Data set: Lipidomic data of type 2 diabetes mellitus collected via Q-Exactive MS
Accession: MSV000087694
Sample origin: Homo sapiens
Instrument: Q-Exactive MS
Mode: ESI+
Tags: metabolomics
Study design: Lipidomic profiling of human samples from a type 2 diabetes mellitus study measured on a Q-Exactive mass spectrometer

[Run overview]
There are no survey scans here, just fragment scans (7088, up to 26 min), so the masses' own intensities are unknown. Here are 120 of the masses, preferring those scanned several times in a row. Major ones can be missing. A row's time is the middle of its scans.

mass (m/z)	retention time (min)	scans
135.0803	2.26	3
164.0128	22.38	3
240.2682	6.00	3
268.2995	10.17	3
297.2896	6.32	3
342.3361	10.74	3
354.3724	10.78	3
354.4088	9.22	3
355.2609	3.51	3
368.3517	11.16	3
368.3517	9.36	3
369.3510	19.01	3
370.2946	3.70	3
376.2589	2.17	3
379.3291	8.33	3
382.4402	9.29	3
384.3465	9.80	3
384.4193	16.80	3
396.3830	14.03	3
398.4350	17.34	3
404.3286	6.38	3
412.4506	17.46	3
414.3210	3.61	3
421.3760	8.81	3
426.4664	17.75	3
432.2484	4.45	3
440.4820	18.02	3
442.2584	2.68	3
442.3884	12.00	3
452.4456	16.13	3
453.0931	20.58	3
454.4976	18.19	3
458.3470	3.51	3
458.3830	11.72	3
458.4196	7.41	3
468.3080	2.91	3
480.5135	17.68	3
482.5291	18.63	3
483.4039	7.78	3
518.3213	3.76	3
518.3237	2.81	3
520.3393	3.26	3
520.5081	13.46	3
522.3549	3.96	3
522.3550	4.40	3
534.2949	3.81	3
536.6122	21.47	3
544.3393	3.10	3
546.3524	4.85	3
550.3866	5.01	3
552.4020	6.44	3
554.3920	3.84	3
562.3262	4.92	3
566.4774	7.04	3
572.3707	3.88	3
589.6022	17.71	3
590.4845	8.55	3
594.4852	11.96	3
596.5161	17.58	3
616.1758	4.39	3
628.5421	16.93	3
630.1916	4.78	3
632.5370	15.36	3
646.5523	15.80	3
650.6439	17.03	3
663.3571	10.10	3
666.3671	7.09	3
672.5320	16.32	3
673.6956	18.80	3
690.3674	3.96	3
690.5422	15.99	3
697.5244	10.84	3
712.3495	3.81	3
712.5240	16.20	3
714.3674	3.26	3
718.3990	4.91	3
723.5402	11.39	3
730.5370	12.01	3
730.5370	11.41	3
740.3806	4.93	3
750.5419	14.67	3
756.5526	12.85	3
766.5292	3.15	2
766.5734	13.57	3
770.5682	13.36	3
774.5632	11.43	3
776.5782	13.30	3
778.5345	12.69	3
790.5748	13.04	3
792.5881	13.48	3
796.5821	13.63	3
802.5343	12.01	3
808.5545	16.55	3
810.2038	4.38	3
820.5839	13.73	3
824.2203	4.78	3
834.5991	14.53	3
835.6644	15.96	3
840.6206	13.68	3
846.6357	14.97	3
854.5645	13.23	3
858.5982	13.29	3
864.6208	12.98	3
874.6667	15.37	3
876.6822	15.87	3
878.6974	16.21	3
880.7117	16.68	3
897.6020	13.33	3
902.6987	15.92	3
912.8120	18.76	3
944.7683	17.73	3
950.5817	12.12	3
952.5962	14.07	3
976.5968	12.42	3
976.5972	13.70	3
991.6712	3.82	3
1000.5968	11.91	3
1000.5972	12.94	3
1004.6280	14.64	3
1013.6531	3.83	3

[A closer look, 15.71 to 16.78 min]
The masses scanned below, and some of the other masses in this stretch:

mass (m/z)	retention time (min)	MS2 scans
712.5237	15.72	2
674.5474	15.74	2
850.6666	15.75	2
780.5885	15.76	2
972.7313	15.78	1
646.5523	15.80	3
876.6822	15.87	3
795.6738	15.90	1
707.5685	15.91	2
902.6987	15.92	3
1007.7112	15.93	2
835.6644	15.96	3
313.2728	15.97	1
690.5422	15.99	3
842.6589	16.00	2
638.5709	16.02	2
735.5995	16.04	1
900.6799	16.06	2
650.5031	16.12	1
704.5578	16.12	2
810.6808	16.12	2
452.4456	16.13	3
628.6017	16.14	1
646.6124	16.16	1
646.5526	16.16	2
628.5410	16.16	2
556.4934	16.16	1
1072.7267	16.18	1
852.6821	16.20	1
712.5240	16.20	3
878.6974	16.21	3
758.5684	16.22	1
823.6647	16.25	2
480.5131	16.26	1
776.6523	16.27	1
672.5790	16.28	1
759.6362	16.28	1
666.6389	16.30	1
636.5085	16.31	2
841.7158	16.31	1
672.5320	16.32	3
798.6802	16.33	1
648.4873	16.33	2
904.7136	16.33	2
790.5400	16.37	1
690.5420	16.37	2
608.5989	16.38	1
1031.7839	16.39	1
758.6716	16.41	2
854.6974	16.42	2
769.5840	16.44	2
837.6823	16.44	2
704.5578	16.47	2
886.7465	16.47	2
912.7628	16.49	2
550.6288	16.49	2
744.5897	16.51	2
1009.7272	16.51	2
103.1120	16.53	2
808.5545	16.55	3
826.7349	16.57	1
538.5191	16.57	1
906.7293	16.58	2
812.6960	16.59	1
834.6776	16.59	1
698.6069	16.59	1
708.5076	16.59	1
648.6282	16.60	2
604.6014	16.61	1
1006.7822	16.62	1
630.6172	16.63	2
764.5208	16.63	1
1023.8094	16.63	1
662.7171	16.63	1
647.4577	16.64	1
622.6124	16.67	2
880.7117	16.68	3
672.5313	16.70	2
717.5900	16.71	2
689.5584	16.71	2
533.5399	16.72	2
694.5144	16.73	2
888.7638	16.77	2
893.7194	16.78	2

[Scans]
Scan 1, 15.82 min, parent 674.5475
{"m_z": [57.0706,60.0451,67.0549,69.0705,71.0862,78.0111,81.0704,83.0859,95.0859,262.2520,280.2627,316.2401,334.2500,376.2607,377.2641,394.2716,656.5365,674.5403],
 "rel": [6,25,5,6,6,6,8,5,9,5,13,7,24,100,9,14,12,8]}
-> Best formula C38H76NO6P as [M+H]+; not identified further.
Peak assignments:
  m/z 57.0706 C4H9+
  m/z 60.0451 C2H6NO+
  m/z 67.0549 C5H7+
  m/z 69.0705 C5H9+
  m/z 71.0862 C5H11+
  m/z 81.0704 C6H9+
  m/z 83.0859 C6H11+
  m/z 95.0859 C7H11+
  m/z 334.2500 C17H37NO3P+
  m/z 376.2607 C19H39NO4P+
  m/z 394.2716 C19H41NO5P+
  m/z 656.5365 C38H75NO5P+ (loss of H2O)

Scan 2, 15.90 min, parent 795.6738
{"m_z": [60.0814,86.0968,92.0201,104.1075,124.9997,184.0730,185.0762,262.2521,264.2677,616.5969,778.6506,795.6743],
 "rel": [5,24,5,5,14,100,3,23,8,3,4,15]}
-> A weak lead: SM 42:2;O2, C47H93N2O6P, [M+H-H2O]+. Another ion of the same compound would help confirm this.
Peak assignments:
  m/z 60.0814 C3H10N+
  m/z 86.0968 C5H12N+
  m/z 104.1075 C5H14NO+
  m/z 124.9997 C2H6O4P+
  m/z 184.0730 C5H15NO4P+
  m/z 795.6743 C47H92N2O5P+ (precursor)

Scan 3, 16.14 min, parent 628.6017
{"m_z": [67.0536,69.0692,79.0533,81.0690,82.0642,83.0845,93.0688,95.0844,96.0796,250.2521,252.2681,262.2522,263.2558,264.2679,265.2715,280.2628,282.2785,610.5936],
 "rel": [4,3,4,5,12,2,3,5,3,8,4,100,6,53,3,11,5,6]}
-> Cer 42:3;O2, C42H79NO3, [M+H-H2O]+; ceramide by its class-specific fragments.
Peak assignments:
  m/z 67.0536 C5H7+
  m/z 252.2681 C17H34N+
  m/z 610.5936 C42H76NO+ (loss of H2O)

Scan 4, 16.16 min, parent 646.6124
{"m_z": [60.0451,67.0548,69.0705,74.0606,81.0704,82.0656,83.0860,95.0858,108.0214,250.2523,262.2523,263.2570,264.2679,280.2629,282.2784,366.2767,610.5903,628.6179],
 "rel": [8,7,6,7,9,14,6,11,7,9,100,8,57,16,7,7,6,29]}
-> [M+H]+ of Cer 42:3;O2, C42H79NO3 (rule-based lipid annotation).
Peak assignments:
  m/z 60.0451 C2H6NO+
  m/z 67.0548 C5H7+
  m/z 69.0705 C5H9+
  m/z 74.0606 C3H8NO+
  m/z 81.0704 C6H9+
  m/z 82.0656 C5H8N+
  m/z 83.0860 C6H11+
  m/z 95.0858 C7H11+

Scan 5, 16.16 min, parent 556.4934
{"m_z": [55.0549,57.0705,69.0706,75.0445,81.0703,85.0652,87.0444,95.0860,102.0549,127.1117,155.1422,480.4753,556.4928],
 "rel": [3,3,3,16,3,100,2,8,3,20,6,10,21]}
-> Candidate ion formulas, none certain: C33H66NO5+, score 0.90. Under C33H66NO5+: fragment formulas: 127.1117 C8H15O+, 95.0860 C7H11+, 85.0652 C5H9O+, 75.0445 C3H7O2+.

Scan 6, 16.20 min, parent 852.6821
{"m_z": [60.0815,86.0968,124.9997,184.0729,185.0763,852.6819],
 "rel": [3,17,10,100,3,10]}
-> Level 3: PC O-42:4 | C50H94NO7P | [M+H]+. Sum composition; the individual chains are not resolved.
Peak assignments:
  m/z 86.0968 C5H12N+
  m/z 124.9997 C2H6O4P+
  m/z 184.0729 C5H15NO4P+
  m/z 852.6819 C50H95NO7P+ (precursor)

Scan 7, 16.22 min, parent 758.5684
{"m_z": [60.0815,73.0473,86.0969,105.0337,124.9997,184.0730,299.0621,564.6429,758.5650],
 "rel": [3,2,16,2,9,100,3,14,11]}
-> [M+H]+ of PC 34:2, C42H80NO8P (rule-based lipid annotation).
Peak assignments:
  m/z 86.0969 C5H12N+
  m/z 124.9997 C2H6O4P+
  m/z 184.0730 C5H15NO4P+
  m/z 758.5650 C42H81NO8P+ (precursor)

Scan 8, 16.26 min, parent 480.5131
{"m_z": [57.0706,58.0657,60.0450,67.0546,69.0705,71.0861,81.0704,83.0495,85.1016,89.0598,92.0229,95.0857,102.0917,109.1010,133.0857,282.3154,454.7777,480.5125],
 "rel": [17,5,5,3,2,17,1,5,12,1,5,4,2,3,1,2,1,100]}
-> The ion is C32H66NO+.
Peak assignments:
  m/z 57.0706 C4H9+
  m/z 58.0657 C3H8N+
  m/z 60.0450 C2H6NO+
  m/z 67.0546 C5H7+
  m/z 69.0705 C5H9+
  m/z 71.0861 C5H11+
  m/z 81.0704 C6H9+
  m/z 83.0495 C5H7O+
  m/z 85.1016 C6H13+
  m/z 95.0857 C7H11+
  m/z 102.0917 C5H12NO+
  m/z 109.1010 C8H13+
  m/z 282.3154 C19H40N+ (loss of C13H26O)
  m/z 480.5125 C32H66NO+ (precursor)
Structure candidates for C32H65NO [M+H]+, most likely first:
  N-triacontylacetamide, CCCCCCCCCCCCCCCCCCCCCCCCCCCCCCNC(C)=O, p=15%
  N-hexadecylhexadecanamide, CCCCCCCCCCCCCCCCNC(=O)CCCCCCCCCCCCCCC, p=4%
  not listed, p=81%

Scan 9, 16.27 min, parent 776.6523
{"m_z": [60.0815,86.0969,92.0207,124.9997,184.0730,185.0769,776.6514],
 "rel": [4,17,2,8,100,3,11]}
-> Level 3: PC O-36:0 | C44H90NO7P | [M+H]+.
Peak assignments:
  m/z 60.0815 C3H10N+
  m/z 86.0969 C5H12N+
  m/z 124.9997 C2H6O4P+
  m/z 184.0730 C5H15NO4P+
  m/z 776.6514 C44H91NO7P+ (precursor)

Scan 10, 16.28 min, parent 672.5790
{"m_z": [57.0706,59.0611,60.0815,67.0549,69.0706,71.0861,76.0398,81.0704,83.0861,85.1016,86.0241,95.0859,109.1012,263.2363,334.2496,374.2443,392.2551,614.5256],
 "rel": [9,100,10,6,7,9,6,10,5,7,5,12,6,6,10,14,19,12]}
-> Fragments with one fitting formula: 109.1012 C8H13+, 95.0859 C7H11+, 86.0241 C3H4NO2+, 85.1016 C6H13+, 83.0861 C6H11+, 81.0704 C6H9+, 76.0398 C2H6NO2+, 71.0861 C5H11+, 69.0706 C5H9+, 67.0549 C5H7+.

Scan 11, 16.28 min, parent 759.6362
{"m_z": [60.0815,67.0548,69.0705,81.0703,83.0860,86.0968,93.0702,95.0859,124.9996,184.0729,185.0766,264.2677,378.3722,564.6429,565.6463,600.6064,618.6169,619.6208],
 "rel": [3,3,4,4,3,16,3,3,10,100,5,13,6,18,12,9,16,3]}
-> The ion is C43H88N2O6P+. Class: Organic phosphoric acids and derivatives.
Peak assignments:
  m/z 86.0968 C5H12N+
  m/z 124.9996 C2H6O4P+
  m/z 184.0729 C5H15NO4P+

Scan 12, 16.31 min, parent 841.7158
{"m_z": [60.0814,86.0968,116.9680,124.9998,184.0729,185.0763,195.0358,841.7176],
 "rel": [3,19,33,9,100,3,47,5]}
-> [M+H]+ of SM 44:2;O2, C49H97N2O6P (rule-based lipid annotation).
Peak assignments:
  m/z 86.0968 C5H12N+
  m/z 124.9998 C2H6O4P+
  m/z 184.0729 C5H15NO4P+
  m/z 841.7176 C49H98N2O6P+ (precursor)

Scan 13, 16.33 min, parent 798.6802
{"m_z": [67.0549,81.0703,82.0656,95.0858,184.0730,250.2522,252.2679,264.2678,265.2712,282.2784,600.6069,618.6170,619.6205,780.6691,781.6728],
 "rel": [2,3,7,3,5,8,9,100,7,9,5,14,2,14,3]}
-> Level 3: HexCer 18:1;O2/23:0 | C47H91NO8 | [M+H]+.
Peak assignments:
  m/z 82.0656 C5H8N+
  m/z 600.6069 C41H78NO+ (loss of C6H14O7)

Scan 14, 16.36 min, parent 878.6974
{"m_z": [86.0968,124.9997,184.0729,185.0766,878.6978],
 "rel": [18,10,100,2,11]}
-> [M+H]+ of PC O-44:5, C52H96NO7P (rule-based lipid annotation).
Peak assignments:
  m/z 86.0968 C5H12N+
  m/z 124.9997 C2H6O4P+
  m/z 184.0729 C5H15NO4P+
  m/z 878.6978 C52H97NO7P+ (precursor)

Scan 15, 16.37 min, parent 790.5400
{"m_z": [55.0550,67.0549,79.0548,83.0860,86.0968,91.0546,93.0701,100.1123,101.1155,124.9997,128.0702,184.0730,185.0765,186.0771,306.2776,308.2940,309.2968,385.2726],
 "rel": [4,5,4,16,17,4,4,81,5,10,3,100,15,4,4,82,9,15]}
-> The ion is C45H77NO8P+. Class: Glycerophospholipids.
Peak assignments:
  m/z 67.0549 C5H7+
  m/z 83.0860 C6H11+
  m/z 86.0968 C5H12N+
  m/z 91.0546 C7H7+
  m/z 93.0701 C7H9+
  m/z 100.1123 C6H14N+
  m/z 124.9997 C2H6O4P+
  m/z 184.0730 C5H15NO4P+
  m/z 385.2726 C18H42O6P+

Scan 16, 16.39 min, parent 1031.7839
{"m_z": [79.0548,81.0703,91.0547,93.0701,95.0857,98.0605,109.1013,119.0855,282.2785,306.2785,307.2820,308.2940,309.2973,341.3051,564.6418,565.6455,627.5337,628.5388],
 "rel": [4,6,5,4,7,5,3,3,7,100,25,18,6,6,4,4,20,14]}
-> Tentative composition C61H109NO9P+. The selected precursor is its M+1 isotope peak.

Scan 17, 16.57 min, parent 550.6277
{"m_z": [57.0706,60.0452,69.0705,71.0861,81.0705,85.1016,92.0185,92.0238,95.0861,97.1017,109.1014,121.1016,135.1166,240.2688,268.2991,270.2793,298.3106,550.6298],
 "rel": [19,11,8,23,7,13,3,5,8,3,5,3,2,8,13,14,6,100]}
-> Tentative composition C38H80N+. Class: Organonitrogen compounds.
Peak assignments:
  m/z 57.0706 C4H9+
  m/z 69.0705 C5H9+
  m/z 71.0861 C5H11+
  m/z 85.1016 C6H13+
  m/z 97.1017 C7H13+
  m/z 240.2688 C16H34N+
  m/z 550.6298 C38H80N+ (precursor)

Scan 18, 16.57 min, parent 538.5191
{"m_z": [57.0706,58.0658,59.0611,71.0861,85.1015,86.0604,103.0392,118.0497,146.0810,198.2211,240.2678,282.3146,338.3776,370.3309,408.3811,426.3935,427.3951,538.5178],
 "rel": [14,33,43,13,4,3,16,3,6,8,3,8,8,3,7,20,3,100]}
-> Fragments with one fitting formula: 146.0810 C6H12NO3+, 118.0497 C4H8NO3+, 103.0392 C4H7O3+, 86.0604 C4H8NO+, 85.1015 C6H13+, 71.0861 C5H11+.

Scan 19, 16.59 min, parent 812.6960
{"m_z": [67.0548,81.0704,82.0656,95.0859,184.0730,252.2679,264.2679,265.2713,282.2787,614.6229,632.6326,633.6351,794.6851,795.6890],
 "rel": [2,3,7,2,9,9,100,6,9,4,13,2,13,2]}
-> The fragments point to hexosylceramide: HexCer 18:1;O2/24:0, C48H93NO8, [M+H]+.
Peak assignments:
  m/z 82.0656 C5H8N+
  m/z 282.2787 C18H36NO+
  m/z 614.6229 C42H80NO+ (loss of C6H14O7)

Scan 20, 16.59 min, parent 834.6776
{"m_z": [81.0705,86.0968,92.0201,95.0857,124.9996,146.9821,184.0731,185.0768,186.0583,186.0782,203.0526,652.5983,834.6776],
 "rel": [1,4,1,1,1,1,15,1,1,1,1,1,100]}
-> Appears at about the same time as scan 19, and together they fit one molecule, C48H93NO8, as [M+H]+ there and [M+Na]+ here. Without that clue: Fragments with one fitting formula: 95.0857 C7H11+, 86.0968 C5H12N+.

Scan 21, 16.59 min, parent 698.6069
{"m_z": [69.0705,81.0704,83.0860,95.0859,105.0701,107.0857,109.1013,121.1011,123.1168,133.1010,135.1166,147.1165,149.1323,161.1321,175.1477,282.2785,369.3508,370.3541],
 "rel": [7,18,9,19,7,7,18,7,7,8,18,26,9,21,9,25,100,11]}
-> The ion is C45H80NO4+.

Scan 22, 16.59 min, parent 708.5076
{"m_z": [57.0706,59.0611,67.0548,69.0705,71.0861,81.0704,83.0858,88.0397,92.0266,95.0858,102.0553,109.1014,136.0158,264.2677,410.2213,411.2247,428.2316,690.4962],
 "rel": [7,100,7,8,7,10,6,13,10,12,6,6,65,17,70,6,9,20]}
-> Fragments with one fitting formula: 109.1014 C8H13+, 102.0553 C4H8NO2+, 95.0858 C7H11+, 88.0397 C3H6NO2+, 83.0858 C6H11+, 81.0704 C6H9+, 71.0861 C5H11+, 69.0705 C5H9+, 67.0548 C5H7+.

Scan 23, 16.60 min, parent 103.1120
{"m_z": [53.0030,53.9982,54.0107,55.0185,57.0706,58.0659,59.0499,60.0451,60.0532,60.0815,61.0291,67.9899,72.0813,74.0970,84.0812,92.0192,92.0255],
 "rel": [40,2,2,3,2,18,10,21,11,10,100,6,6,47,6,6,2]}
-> Fragments with one fitting formula: 74.0970 C4H12N+, 72.0813 C4H10N+.

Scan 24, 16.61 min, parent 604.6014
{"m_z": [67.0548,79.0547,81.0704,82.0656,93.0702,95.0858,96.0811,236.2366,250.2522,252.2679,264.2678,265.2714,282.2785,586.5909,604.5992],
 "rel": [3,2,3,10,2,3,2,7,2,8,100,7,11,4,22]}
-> The ion is C40H78NO2+.

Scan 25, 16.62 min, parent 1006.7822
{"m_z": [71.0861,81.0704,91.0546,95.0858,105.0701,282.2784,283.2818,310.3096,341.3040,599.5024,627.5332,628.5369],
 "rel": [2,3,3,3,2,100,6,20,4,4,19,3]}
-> The ion is C59H109NO9P+.

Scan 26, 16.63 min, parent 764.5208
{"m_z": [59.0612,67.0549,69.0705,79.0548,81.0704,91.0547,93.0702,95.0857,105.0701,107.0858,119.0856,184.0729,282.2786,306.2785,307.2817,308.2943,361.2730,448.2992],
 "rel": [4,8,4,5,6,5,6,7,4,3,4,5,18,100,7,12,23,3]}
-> Tentative composition C43H75NO8P+.

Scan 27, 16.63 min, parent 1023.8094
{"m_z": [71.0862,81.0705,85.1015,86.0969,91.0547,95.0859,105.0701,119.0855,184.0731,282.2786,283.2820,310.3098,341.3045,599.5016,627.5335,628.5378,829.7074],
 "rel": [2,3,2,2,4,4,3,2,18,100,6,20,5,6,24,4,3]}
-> Tentative composition C59H112N2O9P+. Another ion of the same compound would help confirm this.
Peak assignments:
  m/z 95.0859 C7H11+
  m/z 184.0731 C5H15NO4P+
  m/z 282.2786 C18H36NO+
  m/z 310.3098 C20H40NO+
  m/z 341.3045 C21H41O3+
  m/z 599.5016 C34H67N2O6+

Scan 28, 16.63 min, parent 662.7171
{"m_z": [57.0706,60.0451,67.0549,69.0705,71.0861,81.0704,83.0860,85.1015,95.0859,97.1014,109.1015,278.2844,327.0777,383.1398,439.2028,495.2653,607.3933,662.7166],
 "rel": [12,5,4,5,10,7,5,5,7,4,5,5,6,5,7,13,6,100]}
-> C45H92NO+; most likely C45H91NO as [M+H]+. No structure assigned. This scan alone may not settle the call.
Peak assignments:
  m/z 57.0706 C4H9+
  m/z 60.0451 C2H6NO+
  m/z 67.0549 C5H7+
  m/z 69.0705 C5H9+
  m/z 71.0861 C5H11+
  m/z 81.0704 C6H9+
  m/z 83.0860 C6H11+
  m/z 85.1015 C6H13+
  m/z 95.0859 C7H11+
  m/z 97.1014 C7H13+
  m/z 109.1015 C8H13+
  m/z 278.2844 C19H36N+
  m/z 662.7166 C45H92NO+ (precursor)
Structure candidates for C45H91NO [M+H]+, most likely first:
  CCCCCCCCCCCCCCCCCCCCCCN(C)C(=O)CCCCCCCCCCCCCCCCCCCCC (in silico), p=12%
  not listed, p=88%

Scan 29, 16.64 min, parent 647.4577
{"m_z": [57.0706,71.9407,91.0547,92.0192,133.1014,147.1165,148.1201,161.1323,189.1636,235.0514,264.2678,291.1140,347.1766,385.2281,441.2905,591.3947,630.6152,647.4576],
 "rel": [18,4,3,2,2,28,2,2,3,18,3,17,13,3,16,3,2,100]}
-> Tentatively Irgafos 168, CC(C)(C)c1ccc(OP(Oc2ccc(C(C)(C)C)cc2C(C)(C)C)Oc2ccc(C(C)(C)C)cc2C(C)(C)C)c(C(C)(C)C)c1 (C42H63O3P, [M+H]+). Class: Benzene and substituted derivatives.
Peak assignments:
  m/z 57.0706 C4H9+
  m/z 91.0547 C7H7+
  m/z 133.1014 C10H13+
  m/z 147.1165 C11H15+
  m/z 161.1323 C12H17+
  m/z 189.1636 C14H21+
  m/z 235.0514 C12H12O3P+
  m/z 291.1140 C16H20O3P+
  m/z 347.1766 C20H28O3P+
  m/z 647.4576 C42H64O3P+ (precursor)
Structure candidates for C42H63O3P [M+H]+, most likely first:
  Irgafos 168, CC(C)(C)c1ccc(OP(Oc2ccc(C(C)(C)C)cc2C(C)(C)C)Oc2ccc(C(C)(C)C)cc2C(C)(C)C)c(C(C)(C)C)c1, p=50%
  tris(3,5-ditert-butylphenyl) phosphite, CC(C)(C)c1cc(OP(Oc2cc(C(C)(C)C)cc(C(C)(C)C)c2)Oc2cc(C(C)(C)C)cc(C(C)(C)C)c2)cc(C(C)(C)C)c1, p=7%
  not listed, p=43%

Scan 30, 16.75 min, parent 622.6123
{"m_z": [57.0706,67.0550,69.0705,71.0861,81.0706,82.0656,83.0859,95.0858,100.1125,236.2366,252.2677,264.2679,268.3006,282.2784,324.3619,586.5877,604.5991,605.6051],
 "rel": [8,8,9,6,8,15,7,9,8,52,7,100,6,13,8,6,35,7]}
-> Lipid: Cer 40:1;O2 (C40H79NO3, [M+H]+).
Peak assignments:
  m/z 57.0706 C4H9+
  m/z 67.0550 C5H7+
  m/z 69.0705 C5H9+
  m/z 71.0861 C5H11+
  m/z 81.0706 C6H9+
  m/z 82.0656 C5H8N+
  m/z 83.0859 C6H11+
  m/z 95.0858 C7H11+
  m/z 100.1125 C6H14N+
  m/z 268.3006 C18H38N+
  m/z 324.3619 C22H46N+

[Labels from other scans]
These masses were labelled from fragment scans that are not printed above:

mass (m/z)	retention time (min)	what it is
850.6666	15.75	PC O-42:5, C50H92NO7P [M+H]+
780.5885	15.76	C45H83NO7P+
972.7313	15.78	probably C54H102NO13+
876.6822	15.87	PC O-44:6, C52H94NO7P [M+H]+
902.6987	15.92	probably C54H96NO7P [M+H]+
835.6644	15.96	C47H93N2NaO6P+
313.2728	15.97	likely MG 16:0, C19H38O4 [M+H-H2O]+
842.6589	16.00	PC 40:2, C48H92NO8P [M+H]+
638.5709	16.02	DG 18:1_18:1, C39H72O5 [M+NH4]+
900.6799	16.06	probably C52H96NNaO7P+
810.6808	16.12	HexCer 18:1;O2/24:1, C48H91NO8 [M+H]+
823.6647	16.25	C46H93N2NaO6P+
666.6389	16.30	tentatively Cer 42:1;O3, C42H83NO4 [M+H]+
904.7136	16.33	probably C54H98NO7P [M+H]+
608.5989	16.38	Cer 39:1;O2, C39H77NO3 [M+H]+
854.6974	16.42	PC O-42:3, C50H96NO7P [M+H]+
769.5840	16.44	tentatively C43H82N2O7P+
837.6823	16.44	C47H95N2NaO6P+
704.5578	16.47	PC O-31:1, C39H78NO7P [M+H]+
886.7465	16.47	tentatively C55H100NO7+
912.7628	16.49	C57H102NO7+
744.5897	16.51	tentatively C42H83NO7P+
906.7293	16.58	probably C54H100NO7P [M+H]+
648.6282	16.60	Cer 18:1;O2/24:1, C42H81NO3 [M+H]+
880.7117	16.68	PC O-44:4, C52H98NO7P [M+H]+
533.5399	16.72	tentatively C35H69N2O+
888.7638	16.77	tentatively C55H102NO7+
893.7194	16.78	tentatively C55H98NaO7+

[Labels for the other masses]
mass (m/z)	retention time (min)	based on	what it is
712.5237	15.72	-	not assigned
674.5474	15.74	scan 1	probably C38H76NO6P [M+H]+
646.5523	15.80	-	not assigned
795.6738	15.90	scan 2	tentatively SM 42:2;O2, C47H93N2O6P [M+H-H2O]+
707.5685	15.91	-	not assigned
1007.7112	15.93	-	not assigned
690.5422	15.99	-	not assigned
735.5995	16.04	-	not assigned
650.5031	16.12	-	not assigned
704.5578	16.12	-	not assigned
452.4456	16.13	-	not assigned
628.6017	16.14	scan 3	Cer 42:3;O2, C42H79NO3 [M+H-H2O]+
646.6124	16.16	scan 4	Cer 42:3;O2, C42H79NO3 [M+H]+
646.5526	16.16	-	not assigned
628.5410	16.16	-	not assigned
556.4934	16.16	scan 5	not assigned
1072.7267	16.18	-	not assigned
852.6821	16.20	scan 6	PC O-42:4, C50H94NO7P [M+H]+
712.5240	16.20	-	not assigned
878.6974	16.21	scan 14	PC O-44:5, C52H96NO7P [M+H]+
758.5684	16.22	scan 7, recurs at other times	PC 34:2, C42H80NO8P [M+H]+ (perhaps background, or a peak's tail)
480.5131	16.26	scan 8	C32H66NO+
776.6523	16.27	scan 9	PC O-36:0, C44H90NO7P [M+H]+
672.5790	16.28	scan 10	not assigned
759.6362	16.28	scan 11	C43H88N2O6P+
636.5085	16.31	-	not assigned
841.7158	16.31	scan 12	SM 44:2;O2, C49H97N2O6P [M+H]+
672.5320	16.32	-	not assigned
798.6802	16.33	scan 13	HexCer 18:1;O2/23:0, C47H91NO8 [M+H]+
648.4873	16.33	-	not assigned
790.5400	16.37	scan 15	C45H77NO8P+
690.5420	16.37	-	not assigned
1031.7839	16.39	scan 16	perhaps an isotope peak of C61H109NO9P+
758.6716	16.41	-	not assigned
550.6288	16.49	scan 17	tentatively C38H80N+
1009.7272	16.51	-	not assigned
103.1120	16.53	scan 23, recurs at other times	not assigned (perhaps background, or a peak's tail)
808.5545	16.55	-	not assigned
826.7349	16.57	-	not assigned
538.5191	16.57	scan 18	not assigned
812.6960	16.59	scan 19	HexCer 18:1;O2/24:0, C48H93NO8 [M+H]+
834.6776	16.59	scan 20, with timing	probably [M+Na]+ of the molecule that gives 812.6960 (HexCer 18:1;O2/24:0)
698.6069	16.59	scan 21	probably C45H80NO4+
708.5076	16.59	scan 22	not assigned
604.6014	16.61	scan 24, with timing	probably [M+H-H2O]+ of the molecule that gives 622.6124 (Cer 40:1;O2)
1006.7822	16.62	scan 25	probably C59H109NO9P+
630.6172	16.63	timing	probably [M+H-H2O]+ of the molecule that gives 648.6282 (Cer 18:1;O2/24:1)
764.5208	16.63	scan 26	tentatively C43H75NO8P+
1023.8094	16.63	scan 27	tentatively C59H112N2O9P+
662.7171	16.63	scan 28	probably C45H91NO [M+H]+
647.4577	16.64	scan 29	tentatively Irgafos 168, C42H63O3P [M+H]+, usually a lab contaminant
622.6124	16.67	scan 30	Cer 40:1;O2, C40H79NO3 [M+H]+
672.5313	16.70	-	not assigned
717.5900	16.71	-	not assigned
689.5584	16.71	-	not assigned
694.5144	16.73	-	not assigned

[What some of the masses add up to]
- At 16.59 min, 2 masses probably come from one molecule, HexCer 18:1;O2/24:0 (C48H93NO8): 812.6960 [M+H]+ and 834.6776 [M+Na]+.
- At 16.60 min, 2 masses probably come from one molecule, Cer 18:1;O2/24:1 (C42H81NO3): 648.6282 [M+H]+ and 630.6172 [M+H-H2O]+.
- At 16.67 min, 2 masses probably come from one molecule, Cer 40:1;O2 (C40H79NO3): 622.6124 [M+H]+ and 604.6014 [M+H-H2O]+.